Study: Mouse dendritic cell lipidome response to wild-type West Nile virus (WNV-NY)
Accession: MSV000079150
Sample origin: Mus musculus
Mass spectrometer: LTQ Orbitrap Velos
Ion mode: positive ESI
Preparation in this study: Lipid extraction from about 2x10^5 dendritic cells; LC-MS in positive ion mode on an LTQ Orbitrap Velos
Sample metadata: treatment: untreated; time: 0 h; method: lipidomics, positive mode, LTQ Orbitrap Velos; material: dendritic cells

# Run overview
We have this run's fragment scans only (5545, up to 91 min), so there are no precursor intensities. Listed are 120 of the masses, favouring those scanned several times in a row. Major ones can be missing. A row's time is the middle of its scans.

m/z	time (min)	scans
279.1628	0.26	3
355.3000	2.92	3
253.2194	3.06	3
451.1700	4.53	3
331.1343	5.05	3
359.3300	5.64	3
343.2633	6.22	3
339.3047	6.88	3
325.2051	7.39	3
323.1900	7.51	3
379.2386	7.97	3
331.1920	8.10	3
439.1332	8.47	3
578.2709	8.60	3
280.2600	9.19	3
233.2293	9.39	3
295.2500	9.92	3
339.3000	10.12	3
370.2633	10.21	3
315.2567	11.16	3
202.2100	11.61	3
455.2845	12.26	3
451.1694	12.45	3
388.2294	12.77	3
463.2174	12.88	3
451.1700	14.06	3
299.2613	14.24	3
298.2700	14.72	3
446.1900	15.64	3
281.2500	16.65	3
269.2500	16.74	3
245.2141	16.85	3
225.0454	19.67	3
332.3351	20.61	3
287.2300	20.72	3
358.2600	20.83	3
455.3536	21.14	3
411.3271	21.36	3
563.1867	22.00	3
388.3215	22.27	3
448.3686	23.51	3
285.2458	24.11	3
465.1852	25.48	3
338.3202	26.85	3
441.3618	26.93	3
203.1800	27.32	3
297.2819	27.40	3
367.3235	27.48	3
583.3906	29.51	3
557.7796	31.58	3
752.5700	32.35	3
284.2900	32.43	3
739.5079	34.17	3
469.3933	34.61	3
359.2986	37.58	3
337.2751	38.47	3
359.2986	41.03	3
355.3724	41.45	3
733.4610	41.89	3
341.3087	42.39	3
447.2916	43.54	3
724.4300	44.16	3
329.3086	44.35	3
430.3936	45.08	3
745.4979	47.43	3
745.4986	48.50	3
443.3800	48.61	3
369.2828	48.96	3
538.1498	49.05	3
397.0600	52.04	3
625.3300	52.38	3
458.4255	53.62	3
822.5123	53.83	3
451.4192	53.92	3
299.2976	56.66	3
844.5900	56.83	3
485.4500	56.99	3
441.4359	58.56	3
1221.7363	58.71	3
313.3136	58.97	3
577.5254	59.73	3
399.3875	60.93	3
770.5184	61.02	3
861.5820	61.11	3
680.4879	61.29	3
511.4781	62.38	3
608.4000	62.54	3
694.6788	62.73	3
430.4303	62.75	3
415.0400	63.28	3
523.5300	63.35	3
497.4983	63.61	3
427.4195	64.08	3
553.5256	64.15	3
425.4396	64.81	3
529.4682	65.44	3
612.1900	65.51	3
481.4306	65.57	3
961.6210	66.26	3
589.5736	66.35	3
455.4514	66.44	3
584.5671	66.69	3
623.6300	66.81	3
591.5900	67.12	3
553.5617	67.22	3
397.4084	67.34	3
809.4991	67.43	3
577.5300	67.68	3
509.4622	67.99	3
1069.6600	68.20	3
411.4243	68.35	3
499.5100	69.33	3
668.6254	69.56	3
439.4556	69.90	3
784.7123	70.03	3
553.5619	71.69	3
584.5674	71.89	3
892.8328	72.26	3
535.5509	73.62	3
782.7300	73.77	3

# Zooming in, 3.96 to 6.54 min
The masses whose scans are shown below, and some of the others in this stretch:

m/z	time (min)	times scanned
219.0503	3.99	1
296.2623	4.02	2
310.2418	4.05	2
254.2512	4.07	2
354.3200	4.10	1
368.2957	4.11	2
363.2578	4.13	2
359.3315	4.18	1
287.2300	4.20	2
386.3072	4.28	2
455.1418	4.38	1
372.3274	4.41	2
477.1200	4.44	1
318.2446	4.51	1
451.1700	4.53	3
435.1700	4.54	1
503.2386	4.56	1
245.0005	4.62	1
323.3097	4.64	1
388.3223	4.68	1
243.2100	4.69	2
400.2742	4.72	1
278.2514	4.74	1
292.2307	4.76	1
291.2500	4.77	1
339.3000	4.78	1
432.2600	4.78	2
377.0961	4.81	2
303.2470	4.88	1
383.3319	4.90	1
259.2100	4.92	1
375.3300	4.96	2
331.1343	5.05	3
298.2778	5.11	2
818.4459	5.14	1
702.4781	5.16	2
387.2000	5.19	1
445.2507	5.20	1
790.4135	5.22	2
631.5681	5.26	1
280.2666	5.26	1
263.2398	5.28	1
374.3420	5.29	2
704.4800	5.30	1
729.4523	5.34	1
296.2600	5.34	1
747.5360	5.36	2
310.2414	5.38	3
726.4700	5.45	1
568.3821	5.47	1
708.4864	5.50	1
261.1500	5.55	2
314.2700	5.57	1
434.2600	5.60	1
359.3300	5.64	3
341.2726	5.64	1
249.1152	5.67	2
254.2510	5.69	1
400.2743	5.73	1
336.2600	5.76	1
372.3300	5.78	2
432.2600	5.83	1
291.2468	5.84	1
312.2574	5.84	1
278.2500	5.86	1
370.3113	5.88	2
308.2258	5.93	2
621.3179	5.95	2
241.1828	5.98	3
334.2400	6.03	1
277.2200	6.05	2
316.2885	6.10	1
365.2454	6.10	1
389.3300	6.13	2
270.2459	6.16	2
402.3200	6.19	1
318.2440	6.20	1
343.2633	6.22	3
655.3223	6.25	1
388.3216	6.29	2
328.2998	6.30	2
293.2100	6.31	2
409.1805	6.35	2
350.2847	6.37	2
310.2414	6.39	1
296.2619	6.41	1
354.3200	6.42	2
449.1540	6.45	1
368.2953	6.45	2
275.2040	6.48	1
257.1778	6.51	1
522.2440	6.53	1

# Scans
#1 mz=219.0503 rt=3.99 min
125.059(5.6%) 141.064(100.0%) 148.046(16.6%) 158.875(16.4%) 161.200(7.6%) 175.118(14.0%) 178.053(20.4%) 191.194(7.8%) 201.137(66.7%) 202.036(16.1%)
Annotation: Ion formula probably C12H11O2S+. A better scan would help confirm this. Much of the strong signal is not assigned to this ion.

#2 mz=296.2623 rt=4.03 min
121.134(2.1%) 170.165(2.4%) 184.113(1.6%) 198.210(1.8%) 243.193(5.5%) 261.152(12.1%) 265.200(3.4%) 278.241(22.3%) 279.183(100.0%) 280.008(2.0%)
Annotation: Ion formula probably C18H34NO2+. A better scan would help confirm this. Much of the strong signal is not assigned to this ion.

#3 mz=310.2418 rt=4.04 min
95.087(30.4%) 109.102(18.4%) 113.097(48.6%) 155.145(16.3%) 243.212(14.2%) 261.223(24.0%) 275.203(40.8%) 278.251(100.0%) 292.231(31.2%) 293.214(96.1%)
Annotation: Losses from the precursor: NH3 to 293.214, H2O to 292.231, H2O + NH3 to 275.203. The ion is C18H32NO3+.

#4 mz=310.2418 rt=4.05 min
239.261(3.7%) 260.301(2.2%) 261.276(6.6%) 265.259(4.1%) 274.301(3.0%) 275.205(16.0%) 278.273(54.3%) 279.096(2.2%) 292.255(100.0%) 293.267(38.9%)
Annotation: Losses from the precursor: H2O + NH3 to 275.205. The ion is C18H32NO3+. A better scan would help confirm this. Much of the strong signal is not assigned to this ion.

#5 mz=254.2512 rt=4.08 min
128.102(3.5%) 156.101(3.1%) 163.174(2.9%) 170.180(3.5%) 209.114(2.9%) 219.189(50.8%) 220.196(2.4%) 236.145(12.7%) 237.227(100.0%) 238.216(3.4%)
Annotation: Losses from the precursor: NH3 to 237.227. Ion formula probably C16H32NO+. A better scan would help confirm this.

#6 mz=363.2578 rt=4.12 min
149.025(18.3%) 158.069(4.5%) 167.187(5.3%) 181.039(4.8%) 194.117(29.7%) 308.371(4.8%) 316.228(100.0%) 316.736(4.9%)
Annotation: Ion formula probably C22H35O4+. A better scan would help confirm this. Much of the strong signal is not assigned to this ion.

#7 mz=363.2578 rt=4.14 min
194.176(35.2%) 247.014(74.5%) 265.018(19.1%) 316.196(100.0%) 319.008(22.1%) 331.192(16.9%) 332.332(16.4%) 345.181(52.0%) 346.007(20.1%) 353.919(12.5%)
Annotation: Ion formula probably C22H35O4+. A better scan would help confirm this. Much of the strong signal is not assigned to this ion.

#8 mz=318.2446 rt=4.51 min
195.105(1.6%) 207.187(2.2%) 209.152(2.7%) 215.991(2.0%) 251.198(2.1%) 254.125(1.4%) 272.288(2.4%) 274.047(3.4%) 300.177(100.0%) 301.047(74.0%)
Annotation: Ion formula probably C20H32NO2+. A better scan would help confirm this. Much of the strong signal is not assigned to this ion.

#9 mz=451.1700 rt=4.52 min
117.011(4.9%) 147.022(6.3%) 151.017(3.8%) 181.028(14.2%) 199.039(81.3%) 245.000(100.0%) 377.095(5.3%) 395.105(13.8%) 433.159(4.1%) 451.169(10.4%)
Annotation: Losses from the precursor: C4H8 to 395.105. Ion formula probably C19H33O8P2+.

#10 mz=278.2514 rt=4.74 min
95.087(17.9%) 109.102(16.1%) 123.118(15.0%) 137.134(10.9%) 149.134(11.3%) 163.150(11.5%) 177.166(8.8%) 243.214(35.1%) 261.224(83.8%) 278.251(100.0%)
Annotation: The ion is C18H32NO+.

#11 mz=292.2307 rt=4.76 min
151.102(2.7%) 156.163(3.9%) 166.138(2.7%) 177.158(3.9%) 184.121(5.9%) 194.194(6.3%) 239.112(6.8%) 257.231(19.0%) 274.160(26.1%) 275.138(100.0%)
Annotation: Ion formula probably C18H30NO2+. A better scan would help confirm this. Much of the strong signal is not assigned to this ion.

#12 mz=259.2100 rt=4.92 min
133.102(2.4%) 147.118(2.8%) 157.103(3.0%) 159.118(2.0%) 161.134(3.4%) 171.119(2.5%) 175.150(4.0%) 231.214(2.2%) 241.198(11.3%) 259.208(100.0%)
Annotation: Ion formula probably C18H27O+.

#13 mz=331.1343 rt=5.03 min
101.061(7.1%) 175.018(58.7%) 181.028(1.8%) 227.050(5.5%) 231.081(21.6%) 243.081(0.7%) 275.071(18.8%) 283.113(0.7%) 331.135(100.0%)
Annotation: Losses from the precursor: C4H8 to 275.071. Ion formula probably C15H24O6P+.
Ranked candidates for C15H23O6P [M+H]+:
  CCCCOP(=O)(OCC1(CO)COC1)Oc1ccccc1 (in silico), p=15%
  none of these, p=85%

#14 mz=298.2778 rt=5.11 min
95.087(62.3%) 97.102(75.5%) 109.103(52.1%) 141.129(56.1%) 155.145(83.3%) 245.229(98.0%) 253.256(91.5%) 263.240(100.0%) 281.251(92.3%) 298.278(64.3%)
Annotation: The ion is C18H36NO2+.

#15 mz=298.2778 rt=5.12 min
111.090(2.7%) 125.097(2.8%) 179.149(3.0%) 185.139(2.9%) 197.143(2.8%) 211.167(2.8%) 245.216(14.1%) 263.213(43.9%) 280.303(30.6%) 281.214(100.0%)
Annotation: The ion is C18H36NO2+. Much of the strong signal is not assigned to this ion.

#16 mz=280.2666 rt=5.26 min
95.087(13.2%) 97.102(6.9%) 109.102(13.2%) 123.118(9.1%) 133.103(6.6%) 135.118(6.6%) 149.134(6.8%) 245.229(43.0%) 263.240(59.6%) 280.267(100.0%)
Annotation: Losses from the precursor: NH3 to 263.240, H2O + NH3 to 245.229. Tentatively the lipid FA 18:2 amide (C18H33NO, [M+H]+).

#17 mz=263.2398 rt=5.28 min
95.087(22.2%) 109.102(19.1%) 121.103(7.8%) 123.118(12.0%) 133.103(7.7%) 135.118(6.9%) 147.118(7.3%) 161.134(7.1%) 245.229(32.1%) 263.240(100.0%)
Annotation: Losses from the precursor: H2O to 245.229. Ion C18H31O+, likely [M+H-H2O]+ of C18H32O2; structure open. Class: Fatty Acyls.

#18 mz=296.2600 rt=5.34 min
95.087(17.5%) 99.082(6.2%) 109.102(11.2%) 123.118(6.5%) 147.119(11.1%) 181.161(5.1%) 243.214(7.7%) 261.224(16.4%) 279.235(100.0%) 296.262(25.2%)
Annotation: The ion is C18H34NO2+.

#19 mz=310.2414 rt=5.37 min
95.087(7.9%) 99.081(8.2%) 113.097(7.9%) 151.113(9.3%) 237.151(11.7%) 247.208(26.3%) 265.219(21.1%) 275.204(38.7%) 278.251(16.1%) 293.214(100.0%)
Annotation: The ion is C18H32NO3+.

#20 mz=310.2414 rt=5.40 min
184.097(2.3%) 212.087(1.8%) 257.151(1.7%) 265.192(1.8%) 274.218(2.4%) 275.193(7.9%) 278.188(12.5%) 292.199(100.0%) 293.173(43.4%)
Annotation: The ion is C18H32NO3+. A better scan would help confirm this. Much of the strong signal is not assigned to this ion.

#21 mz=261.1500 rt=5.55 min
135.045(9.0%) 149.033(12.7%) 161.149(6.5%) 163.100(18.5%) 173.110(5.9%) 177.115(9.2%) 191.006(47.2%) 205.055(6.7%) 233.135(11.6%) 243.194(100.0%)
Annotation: The ion is C16H21O3+. A better scan would help confirm this. Much of the strong signal is not assigned to this ion.

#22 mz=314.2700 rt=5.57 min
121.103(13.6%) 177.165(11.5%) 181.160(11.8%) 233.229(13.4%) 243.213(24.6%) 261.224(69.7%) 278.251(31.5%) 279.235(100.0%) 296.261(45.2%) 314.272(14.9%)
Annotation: The ion is C18H36NO3+.

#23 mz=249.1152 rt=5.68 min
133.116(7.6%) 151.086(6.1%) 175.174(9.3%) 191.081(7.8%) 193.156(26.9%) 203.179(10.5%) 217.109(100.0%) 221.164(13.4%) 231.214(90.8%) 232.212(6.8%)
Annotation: Ion formula probably C14H17O4+. A better scan would help confirm this. Much of the strong signal is not assigned to this ion.

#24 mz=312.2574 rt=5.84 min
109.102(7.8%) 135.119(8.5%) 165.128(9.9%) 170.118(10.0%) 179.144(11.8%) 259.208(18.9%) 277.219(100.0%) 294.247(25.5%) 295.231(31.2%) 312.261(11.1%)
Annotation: The ion is C18H34NO3+.

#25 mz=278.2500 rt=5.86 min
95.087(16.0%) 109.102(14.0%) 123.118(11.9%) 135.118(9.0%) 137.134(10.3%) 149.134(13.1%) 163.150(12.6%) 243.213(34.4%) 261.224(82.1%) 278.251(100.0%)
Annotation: The ion is C18H32NO+.

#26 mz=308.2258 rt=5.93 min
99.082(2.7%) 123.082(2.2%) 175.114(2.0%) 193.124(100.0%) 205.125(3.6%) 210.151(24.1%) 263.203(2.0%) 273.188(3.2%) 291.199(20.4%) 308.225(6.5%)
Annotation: The ion is C18H30NO3+.

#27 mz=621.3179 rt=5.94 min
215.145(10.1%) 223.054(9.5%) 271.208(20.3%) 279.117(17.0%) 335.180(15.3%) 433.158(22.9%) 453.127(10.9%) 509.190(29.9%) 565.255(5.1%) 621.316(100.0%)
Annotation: Ion C33H51O7P2+, likely [M+H]+ of C33H50O7P2; structure open. Class: Benzene and substituted derivatives.

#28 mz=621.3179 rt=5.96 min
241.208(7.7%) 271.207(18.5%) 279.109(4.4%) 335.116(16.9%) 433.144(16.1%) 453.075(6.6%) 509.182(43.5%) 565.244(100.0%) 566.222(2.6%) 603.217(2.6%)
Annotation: The ion is C33H51O7P2+. A better scan would help confirm this.

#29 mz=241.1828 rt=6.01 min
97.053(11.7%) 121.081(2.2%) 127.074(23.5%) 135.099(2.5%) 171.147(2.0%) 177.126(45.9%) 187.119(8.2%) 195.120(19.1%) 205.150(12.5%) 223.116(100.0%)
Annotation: The ion is C14H25O3+. A better scan would help confirm this. Much of the strong signal is not assigned to this ion.

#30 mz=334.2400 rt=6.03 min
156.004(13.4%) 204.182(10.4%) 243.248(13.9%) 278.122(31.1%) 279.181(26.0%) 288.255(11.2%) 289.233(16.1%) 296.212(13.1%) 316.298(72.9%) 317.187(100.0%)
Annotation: Ion formula probably C18H33NNaO3+. This ion alone may not settle the call.

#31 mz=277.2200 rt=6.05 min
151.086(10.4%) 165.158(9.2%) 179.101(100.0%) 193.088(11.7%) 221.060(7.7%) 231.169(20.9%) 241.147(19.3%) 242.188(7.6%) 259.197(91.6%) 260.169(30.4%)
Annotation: Ion formula probably C18H29O2+. A better scan would help confirm this. Much of the strong signal is not assigned to this ion.

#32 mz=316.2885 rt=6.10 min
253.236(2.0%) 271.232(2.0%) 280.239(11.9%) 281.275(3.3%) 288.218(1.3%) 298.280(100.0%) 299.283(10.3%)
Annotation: Losses from the precursor: H2O to 298.280. Ion formula probably C18H38NO3+. This ion alone may not settle the call.

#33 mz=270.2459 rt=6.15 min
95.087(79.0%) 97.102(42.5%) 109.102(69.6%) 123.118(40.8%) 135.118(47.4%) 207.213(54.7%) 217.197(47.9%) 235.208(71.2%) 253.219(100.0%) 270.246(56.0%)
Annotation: Losses from the precursor: NH3 to 253.219, H2O + NH3 to 235.208. Ion formula probably C16H32NO2+. A better scan would help confirm this.

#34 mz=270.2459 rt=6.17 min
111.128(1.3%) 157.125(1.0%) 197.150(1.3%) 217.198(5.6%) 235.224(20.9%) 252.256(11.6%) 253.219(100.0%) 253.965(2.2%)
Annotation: The ion is C16H32NO2+.

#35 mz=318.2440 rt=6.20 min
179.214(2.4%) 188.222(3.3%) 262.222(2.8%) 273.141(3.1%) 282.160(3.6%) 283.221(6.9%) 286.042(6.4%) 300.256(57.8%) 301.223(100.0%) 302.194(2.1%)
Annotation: Ion formula probably C20H32NO2+. Much of the strong signal is not assigned to this ion.

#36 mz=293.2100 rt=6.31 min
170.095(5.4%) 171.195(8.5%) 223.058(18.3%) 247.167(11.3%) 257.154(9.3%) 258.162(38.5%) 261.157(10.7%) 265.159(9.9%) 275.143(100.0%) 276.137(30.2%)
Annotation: Losses from the precursor: C2H6O to 247.167. Ion formula probably C18H29O3+. A better scan would help confirm this. Much of the strong signal is not assigned to this ion.

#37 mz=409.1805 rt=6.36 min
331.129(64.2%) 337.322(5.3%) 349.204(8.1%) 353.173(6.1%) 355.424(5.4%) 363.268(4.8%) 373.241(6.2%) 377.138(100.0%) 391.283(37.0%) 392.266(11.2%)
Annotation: Ion formula probably C23H25N2O5+. A better scan would help confirm this.

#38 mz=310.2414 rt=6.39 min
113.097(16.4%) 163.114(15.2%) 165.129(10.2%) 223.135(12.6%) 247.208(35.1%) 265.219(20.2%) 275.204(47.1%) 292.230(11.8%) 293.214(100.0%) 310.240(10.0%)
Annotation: The ion is C18H32NO3+.

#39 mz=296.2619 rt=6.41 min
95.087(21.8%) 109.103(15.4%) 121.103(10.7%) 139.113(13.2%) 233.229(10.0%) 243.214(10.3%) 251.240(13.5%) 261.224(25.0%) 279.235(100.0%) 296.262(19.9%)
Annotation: The ion is C18H34NO2+.

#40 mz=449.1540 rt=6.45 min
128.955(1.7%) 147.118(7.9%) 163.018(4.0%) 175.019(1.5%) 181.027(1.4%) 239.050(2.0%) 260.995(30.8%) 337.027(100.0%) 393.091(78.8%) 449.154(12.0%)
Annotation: Losses from the precursor: C4H8 to 393.091. Ion C19H31O8P2+, likely [M+H]+ of C19H30O8P2; structure open.
Ranked candidates for C19H30O8P2 [M+H]+:
  CC(C)(C)c1ccc(OP2(=O)OCC3(COP(=O)(O)OC3)CO2)c(C(C)(C)C)c1, p=32%
  none of these, p=68%

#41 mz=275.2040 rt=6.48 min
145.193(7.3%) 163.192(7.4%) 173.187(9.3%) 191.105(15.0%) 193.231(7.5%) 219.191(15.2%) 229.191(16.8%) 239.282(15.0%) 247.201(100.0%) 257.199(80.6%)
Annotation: The ion is C18H27O2+. A better scan would help confirm this. Much of the strong signal is not assigned to this ion.

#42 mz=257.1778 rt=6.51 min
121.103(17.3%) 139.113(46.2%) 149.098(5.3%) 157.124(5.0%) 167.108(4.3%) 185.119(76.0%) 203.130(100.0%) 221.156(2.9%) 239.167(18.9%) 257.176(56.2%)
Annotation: Losses from the precursor: H2O to 239.167. Ion C14H25O4+, likely [M+H]+ of C14H24O4; structure open.
Ranked candidates for C14H24O4 [M+H]+:
  1,6-Dioxacyclohexadecane-7,16-dione, O=C1CCCCCCCCC(=O)OCCCCO1, p=7%
  2,3-dimethyl-1,4-dioxacyclotetradecane-5,14-dione, CC1OC(=O)CCCCCCCCC(=O)OC1C, p=3%
  none of these, p=90%

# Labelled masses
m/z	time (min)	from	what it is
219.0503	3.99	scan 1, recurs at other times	tentatively C12H11O2S+ (the spectrum may be mixed) (perhaps background, or a peak's tail)
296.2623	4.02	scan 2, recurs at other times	tentatively C18H34NO2+ (the spectrum may be mixed) (perhaps background, or a peak's tail)
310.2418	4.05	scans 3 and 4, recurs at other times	C18H32NO3+ (perhaps background, or a peak's tail)
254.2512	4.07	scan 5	tentatively C16H32NO+
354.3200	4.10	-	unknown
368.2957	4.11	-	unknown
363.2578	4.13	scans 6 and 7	tentatively C22H35O4+ (the spectrum may be mixed)
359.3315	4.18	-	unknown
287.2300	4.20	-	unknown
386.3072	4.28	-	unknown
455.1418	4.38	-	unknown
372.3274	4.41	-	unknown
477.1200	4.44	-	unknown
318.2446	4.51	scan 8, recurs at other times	tentatively C20H32NO2+ (the spectrum may be mixed) (perhaps background, or a peak's tail)
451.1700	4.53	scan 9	tentatively C19H33O8P2+
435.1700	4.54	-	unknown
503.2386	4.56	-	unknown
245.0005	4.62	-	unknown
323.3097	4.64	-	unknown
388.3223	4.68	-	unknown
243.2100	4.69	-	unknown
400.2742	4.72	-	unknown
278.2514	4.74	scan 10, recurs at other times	C18H32NO+ (perhaps background, or a peak's tail)
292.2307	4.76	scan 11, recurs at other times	tentatively C18H30NO2+ (the spectrum may be mixed) (perhaps background, or a peak's tail)
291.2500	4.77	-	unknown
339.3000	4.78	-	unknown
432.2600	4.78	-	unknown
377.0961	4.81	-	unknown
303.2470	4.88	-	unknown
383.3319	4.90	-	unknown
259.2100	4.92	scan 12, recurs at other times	tentatively C18H27O+ (perhaps background, or a peak's tail)
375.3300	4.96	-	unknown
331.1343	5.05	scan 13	tentatively C15H24O6P+
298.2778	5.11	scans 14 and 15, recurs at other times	C18H36NO2+ (perhaps background, or a peak's tail)
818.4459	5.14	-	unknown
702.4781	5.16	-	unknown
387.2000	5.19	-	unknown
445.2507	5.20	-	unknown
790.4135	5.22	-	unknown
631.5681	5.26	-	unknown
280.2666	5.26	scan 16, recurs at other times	tentatively FA 18:2 amide, C18H33NO [M+H]+ (perhaps background, or a peak's tail)
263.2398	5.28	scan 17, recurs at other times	probably C18H32O2 [M+H-H2O]+ (perhaps background, or a peak's tail)
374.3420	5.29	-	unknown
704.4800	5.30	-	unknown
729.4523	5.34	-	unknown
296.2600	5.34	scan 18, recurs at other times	C18H34NO2+ (perhaps background, or a peak's tail)
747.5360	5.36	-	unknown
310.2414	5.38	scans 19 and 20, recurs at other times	C18H32NO3+ (perhaps background, or a peak's tail)
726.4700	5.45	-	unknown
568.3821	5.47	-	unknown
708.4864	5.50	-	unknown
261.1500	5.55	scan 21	probably C16H21O3+ (the spectrum may be mixed)
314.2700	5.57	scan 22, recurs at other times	C18H36NO3+ (perhaps background, or a peak's tail)
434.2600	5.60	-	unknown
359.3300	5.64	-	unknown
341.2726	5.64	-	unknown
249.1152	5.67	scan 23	tentatively C14H17O4+ (the spectrum may be mixed)
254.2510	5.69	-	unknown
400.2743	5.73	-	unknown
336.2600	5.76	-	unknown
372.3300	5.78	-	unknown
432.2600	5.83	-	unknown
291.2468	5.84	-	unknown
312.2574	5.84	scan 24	C18H34NO3+
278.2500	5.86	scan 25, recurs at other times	C18H32NO+ (perhaps background, or a peak's tail)
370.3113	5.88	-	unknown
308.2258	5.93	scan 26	C18H30NO3+
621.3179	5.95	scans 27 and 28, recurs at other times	probably C33H50O7P2 [M+H]+ (perhaps background, or a peak's tail)
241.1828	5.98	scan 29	probably C14H25O3+ (the spectrum may be mixed)
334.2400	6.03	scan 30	tentatively C18H33NNaO3+
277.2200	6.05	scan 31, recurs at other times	tentatively C18H29O2+ (the spectrum may be mixed) (perhaps background, or a peak's tail)
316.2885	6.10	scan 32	tentatively C18H38NO3+
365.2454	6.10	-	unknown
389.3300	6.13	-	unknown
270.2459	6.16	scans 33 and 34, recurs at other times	tentatively C16H32NO2+ (perhaps background, or a peak's tail)
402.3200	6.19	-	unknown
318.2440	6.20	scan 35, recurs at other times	tentatively C20H32NO2+ (the spectrum may be mixed) (perhaps background, or a peak's tail)
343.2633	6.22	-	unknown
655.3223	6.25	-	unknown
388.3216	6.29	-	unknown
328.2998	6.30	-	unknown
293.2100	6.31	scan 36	tentatively C18H29O3+ (the spectrum may be mixed)
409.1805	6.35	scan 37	tentatively C23H25N2O5+
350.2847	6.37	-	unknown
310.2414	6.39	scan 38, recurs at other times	C18H32NO3+ (perhaps background, or a peak's tail)
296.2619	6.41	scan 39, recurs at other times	C18H34NO2+ (perhaps background, or a peak's tail)
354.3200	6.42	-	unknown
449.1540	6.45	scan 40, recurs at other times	probably C19H30O8P2 [M+H]+ (perhaps background, or a peak's tail)
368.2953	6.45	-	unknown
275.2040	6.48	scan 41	probably C18H27O2+ (the spectrum may be mixed)
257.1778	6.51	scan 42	probably C14H24O4 [M+H]+
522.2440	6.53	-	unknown